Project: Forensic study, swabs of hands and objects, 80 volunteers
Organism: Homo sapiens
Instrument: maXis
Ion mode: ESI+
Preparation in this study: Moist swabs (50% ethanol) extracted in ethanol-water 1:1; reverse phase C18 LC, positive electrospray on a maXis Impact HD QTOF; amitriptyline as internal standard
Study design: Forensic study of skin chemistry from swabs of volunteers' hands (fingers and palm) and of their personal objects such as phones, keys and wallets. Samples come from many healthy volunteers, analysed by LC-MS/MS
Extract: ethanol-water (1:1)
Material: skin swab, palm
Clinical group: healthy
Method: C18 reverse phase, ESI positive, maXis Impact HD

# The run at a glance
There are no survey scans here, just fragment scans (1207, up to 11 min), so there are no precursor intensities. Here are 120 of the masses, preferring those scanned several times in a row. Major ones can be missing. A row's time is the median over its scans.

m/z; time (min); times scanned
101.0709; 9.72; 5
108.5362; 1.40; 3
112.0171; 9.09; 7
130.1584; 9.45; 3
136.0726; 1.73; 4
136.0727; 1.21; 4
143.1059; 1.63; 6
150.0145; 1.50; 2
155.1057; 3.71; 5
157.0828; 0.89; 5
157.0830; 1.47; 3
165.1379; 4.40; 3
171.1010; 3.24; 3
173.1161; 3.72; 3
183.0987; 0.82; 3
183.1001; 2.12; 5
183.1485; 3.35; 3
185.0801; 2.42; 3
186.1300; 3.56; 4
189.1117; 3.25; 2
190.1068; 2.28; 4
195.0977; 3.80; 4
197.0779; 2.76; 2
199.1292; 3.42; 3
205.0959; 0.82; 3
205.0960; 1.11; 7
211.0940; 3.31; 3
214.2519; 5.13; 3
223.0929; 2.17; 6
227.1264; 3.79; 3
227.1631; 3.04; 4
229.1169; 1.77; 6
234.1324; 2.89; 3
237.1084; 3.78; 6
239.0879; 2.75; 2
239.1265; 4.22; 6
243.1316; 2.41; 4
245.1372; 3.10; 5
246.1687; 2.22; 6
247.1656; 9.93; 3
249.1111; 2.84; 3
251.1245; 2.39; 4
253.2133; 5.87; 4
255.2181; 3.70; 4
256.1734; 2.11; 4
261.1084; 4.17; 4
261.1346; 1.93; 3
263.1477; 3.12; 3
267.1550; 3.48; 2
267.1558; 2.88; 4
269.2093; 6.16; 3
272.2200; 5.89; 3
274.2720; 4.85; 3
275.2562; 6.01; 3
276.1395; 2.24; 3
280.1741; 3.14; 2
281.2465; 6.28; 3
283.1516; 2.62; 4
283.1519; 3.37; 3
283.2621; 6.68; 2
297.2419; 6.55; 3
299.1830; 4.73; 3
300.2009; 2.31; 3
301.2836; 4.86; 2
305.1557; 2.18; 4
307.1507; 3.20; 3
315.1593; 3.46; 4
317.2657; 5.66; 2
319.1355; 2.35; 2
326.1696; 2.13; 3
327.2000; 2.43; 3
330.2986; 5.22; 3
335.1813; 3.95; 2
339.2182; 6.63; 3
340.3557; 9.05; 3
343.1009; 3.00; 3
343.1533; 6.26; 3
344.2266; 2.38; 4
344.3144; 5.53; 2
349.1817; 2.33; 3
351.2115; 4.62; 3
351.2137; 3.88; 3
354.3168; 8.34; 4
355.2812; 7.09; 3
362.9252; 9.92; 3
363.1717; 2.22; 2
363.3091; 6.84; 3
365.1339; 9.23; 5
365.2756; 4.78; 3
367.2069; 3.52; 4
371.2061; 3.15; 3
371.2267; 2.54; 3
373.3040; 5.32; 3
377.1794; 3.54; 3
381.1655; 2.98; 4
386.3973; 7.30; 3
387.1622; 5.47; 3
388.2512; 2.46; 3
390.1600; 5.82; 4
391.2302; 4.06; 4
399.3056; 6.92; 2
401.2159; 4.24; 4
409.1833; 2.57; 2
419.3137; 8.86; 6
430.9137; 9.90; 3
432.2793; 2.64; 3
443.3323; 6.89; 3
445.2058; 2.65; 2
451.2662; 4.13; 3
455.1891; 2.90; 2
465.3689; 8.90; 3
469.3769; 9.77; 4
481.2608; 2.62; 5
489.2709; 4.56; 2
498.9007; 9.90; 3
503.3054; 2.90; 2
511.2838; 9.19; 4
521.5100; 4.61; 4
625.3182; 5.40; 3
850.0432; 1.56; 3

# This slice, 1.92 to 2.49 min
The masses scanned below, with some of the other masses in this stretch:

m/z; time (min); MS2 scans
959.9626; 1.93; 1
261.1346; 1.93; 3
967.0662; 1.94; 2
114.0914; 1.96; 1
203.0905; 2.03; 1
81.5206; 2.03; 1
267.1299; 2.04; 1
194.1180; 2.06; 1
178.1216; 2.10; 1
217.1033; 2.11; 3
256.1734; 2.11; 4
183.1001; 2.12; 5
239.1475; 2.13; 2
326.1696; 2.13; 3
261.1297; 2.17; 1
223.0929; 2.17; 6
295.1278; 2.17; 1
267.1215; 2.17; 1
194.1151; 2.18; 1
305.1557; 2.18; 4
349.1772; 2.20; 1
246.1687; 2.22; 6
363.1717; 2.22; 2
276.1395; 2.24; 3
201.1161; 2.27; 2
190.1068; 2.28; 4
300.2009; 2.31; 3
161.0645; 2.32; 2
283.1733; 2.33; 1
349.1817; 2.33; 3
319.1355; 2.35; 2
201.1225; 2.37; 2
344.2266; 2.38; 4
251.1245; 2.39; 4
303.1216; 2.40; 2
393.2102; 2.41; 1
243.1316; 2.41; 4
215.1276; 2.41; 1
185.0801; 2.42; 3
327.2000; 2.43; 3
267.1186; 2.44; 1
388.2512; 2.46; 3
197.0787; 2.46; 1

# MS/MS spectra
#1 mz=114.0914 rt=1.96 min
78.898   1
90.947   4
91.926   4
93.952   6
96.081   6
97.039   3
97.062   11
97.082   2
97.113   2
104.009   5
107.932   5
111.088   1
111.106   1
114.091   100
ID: Precursor loses H2O to 96.081. Best ion formula, uncertain: C6H12NO+.

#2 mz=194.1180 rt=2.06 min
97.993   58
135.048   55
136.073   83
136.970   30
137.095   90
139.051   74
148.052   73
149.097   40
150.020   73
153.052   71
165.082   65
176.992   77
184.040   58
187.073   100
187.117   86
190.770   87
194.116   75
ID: Precursor loses CH3NO to 149.097. Best ion formula, uncertain: C11H16NO2+. A better scan would help confirm this. Much of the strong signal is not assigned to this ion.

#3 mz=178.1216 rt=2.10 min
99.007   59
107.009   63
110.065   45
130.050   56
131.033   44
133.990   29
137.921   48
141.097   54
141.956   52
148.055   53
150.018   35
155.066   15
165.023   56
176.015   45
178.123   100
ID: No formula scored well. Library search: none.

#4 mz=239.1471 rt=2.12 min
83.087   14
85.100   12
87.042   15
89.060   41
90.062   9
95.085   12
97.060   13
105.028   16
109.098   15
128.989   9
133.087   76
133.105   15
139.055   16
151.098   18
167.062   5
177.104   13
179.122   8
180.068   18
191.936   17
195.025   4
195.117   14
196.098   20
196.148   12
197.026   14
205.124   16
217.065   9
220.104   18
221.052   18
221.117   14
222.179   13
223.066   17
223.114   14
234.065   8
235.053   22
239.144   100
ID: Low-mass fragments fit 95.085 C7H11+. No formula scored well. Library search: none.

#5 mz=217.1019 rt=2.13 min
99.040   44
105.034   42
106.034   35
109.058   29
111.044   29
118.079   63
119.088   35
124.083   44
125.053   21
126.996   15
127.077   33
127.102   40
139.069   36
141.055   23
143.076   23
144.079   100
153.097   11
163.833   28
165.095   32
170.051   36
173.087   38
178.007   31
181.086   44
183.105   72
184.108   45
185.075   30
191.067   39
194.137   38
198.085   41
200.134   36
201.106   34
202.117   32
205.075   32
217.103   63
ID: Precursor loses CH4O to 185.075. No formula scored well. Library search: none.

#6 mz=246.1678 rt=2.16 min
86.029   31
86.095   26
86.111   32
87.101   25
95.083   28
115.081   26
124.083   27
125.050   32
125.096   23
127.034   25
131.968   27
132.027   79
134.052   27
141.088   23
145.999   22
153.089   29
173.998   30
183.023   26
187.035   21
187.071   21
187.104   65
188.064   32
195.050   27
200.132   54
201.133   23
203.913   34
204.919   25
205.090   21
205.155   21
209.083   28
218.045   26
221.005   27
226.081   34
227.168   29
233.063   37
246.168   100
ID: Best ion formula, uncertain: C12H24NO4+. A better scan would help confirm this. Much of the strong signal is not assigned to this ion.

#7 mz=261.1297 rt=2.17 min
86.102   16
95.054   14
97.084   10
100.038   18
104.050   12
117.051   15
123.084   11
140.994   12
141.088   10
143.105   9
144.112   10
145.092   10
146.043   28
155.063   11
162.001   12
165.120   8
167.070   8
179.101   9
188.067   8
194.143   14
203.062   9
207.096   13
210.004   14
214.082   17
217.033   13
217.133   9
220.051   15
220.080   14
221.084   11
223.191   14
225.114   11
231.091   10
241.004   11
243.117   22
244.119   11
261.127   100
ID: Low-mass fragments fit 144.112 C6H14N3O+. No formula scored well. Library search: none.

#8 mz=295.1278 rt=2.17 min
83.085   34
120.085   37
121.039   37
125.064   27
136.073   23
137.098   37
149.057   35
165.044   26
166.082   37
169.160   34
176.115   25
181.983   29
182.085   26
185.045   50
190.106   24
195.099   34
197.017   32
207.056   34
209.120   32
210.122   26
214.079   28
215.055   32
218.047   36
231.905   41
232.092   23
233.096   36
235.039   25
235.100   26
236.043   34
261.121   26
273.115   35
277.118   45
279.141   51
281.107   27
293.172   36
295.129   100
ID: Precursor loses H2O to 277.118. Best ion formula, uncertain: C14H19N2O5+. A better scan would help confirm this. Much of the strong signal is not assigned to this ion.

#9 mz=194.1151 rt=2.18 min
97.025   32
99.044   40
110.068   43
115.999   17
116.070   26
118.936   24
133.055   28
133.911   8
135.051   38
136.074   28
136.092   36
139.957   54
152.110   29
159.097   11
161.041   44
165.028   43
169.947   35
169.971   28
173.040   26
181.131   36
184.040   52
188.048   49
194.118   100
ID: Low-mass fragments fit 116.070 C5H10NO2+, 99.044 C5H7O2+. No formula scored well. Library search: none.

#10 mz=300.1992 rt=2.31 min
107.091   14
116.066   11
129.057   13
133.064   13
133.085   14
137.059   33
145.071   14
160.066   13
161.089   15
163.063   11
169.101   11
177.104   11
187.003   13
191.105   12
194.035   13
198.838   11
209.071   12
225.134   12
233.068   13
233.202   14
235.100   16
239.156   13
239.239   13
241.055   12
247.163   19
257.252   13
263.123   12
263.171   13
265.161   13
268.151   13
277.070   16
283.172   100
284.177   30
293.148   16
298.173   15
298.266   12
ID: Precursor loses NH3 to 283.172, H2O + NH3 to 265.161. Tentative formulas, best first: C16H30NO2S+, score 0.08. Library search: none.

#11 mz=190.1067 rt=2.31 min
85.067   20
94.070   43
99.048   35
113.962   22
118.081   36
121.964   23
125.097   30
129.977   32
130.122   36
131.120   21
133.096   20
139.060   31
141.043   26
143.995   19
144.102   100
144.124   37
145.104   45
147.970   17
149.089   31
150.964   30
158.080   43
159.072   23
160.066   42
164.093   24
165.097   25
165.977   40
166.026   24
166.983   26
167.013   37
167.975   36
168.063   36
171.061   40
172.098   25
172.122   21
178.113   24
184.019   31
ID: Precursor loses CH4O to 158.080, CH2O2 to 144.102. Low-mass fragments fit 133.096 C5H13N2O2+. No formula scored well. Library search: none.

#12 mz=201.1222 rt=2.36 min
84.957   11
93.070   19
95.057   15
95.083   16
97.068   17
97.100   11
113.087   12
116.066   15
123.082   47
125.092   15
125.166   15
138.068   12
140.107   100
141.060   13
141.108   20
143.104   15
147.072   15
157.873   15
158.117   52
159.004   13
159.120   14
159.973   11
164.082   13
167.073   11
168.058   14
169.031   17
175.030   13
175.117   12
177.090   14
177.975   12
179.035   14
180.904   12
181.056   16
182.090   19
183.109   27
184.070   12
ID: Precursor loses HNCO to 158.117. Ion C9H17N2O3+, likely [M+H]+ of C9H16N2O3; structure open. Much of the strong signal is not assigned to this ion.

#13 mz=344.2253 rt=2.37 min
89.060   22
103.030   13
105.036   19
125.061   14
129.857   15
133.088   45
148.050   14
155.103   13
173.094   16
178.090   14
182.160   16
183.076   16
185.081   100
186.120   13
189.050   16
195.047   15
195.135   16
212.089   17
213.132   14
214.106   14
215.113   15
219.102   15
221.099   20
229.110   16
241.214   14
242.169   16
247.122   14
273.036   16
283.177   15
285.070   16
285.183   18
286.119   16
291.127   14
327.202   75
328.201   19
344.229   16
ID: Best ion formula, uncertain: C14H34NO8+. The call may need more than this one scan. Much of the strong signal is not assigned to this ion.

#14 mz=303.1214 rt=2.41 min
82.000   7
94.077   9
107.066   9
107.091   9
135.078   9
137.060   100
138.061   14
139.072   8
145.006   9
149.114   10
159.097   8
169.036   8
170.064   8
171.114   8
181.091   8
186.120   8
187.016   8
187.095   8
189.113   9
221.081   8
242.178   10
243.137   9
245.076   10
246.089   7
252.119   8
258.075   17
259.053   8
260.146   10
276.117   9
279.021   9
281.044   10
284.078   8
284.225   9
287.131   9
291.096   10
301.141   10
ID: Best ion formula, uncertain: C17H19O5+. Confidence 0.57.

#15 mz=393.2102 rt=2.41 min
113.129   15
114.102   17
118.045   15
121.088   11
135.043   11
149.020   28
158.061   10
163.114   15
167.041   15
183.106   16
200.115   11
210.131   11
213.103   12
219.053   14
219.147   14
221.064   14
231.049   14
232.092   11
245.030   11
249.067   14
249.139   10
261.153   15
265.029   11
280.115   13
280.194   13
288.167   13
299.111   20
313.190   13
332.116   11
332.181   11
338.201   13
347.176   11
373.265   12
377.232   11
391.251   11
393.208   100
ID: Best ion formula, uncertain: C16H34NaO9+. This ion alone may not settle the call. Much of the strong signal is not assigned to this ion.

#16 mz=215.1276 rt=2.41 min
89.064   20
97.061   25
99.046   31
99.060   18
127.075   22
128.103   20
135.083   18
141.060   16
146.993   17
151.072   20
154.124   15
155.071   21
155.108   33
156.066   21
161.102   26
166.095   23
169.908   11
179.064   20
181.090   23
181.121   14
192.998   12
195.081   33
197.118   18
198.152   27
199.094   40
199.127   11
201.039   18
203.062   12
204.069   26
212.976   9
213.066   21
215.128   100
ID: Precursor loses H2O to 197.118. Best ion formula, uncertain: C11H19O4+. The call may need more than this one scan. Much of the strong signal is not assigned to this ion.

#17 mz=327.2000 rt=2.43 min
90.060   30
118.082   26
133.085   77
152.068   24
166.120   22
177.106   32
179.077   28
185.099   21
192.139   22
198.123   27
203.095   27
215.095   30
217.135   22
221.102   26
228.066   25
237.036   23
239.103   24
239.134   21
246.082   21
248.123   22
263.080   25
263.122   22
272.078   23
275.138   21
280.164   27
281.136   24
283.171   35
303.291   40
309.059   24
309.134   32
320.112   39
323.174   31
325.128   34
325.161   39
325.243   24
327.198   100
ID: Tentatively heptaethylene glycol, OCCOCCOCCOCCOCCOCCOCCO (C14H30O8, [M+H]+). Much of the strong signal is not assigned to this ion.

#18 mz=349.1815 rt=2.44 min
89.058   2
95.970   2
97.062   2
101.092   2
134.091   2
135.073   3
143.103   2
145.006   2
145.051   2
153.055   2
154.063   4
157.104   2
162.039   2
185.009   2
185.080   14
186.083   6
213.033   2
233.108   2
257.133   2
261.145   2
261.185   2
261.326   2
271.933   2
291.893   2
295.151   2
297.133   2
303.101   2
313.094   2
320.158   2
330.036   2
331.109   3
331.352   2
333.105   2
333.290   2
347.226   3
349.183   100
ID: Precursor loses 3 H2O to 295.151. Best ion formula, uncertain: C14H30NaO8+. This ion alone may not settle the call.

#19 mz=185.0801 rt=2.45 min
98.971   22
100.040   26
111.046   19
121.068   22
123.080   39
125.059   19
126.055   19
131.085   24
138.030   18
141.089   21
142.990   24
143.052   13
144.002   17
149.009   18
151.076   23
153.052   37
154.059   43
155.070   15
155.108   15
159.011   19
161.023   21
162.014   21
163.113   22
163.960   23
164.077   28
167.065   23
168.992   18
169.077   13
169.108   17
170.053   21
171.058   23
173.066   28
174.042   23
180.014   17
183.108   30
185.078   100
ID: Precursor loses CH2O to 155.070, C2H4O2 to 125.059. Low-mass fragments fit 155.070 C8H11O3+, 131.085 C10H11+. No formula scored well. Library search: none.

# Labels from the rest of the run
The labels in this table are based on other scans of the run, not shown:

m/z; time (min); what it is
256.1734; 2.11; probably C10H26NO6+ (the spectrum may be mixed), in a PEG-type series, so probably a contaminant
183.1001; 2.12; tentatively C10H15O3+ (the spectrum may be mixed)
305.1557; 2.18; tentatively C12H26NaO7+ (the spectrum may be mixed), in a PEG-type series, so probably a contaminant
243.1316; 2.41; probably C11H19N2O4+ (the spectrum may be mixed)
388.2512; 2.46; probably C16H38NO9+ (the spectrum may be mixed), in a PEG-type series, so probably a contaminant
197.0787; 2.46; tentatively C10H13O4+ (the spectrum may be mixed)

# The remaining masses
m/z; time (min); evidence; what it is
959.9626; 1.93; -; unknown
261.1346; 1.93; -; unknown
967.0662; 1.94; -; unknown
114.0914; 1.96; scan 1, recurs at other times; tentatively C6H12NO+ (perhaps background, or a peak's tail)
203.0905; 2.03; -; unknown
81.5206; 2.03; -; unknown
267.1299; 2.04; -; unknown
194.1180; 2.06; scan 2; tentatively C11H16NO2+ (the spectrum may be mixed)
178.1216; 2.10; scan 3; unknown
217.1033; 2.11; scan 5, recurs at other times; unknown (perhaps background, or a peak's tail)
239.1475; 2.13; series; likely an ethoxylated polymer, in a series 44.026 Da apart in neutral mass
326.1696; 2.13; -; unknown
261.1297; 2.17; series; likely an ethoxylated polymer, in a series 44.026 Da apart in neutral mass
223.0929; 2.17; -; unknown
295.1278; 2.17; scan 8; tentatively C14H19N2O5+ (the spectrum may be mixed)
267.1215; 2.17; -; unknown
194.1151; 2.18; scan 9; unknown
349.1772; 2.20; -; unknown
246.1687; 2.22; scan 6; tentatively C12H24NO4+ (the spectrum may be mixed)
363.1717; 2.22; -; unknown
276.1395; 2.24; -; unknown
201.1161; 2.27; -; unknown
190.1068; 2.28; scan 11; unknown
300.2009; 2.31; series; likely an ethoxylated polymer, in a series 44.026 Da apart in neutral mass
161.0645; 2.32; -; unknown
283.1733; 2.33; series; likely an ethoxylated polymer, in a series 44.026 Da apart in neutral mass
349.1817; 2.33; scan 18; tentatively C14H30NaO8+, in a PEG-type series, so probably a contaminant
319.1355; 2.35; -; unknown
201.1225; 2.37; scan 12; probably C9H16N2O3 [M+H]+ (the spectrum may be mixed)
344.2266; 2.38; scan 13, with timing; probably [M+NH4]+ of the molecule that gives 327.2000 (tentatively heptaethylene glycol), usually a lab contaminant
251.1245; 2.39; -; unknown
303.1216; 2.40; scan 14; tentatively C17H19O5+
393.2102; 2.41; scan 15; tentatively C16H34NaO9+ (the spectrum may be mixed), in a PEG-type series, so probably a contaminant
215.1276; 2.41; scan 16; tentatively C11H19O4+ (the spectrum may be mixed)
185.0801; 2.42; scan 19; unknown
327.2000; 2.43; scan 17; tentatively heptaethylene glycol, C14H30O8 [M+H]+ (the spectrum may be mixed), usually a lab contaminant
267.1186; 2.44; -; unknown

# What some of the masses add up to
- At 2.43 min, 2 masses probably come from one molecule, tentatively heptaethylene glycol (C14H30O8), usually a lab contaminant: 327.2000 [M+H]+ and 344.2266 [M+NH4]+.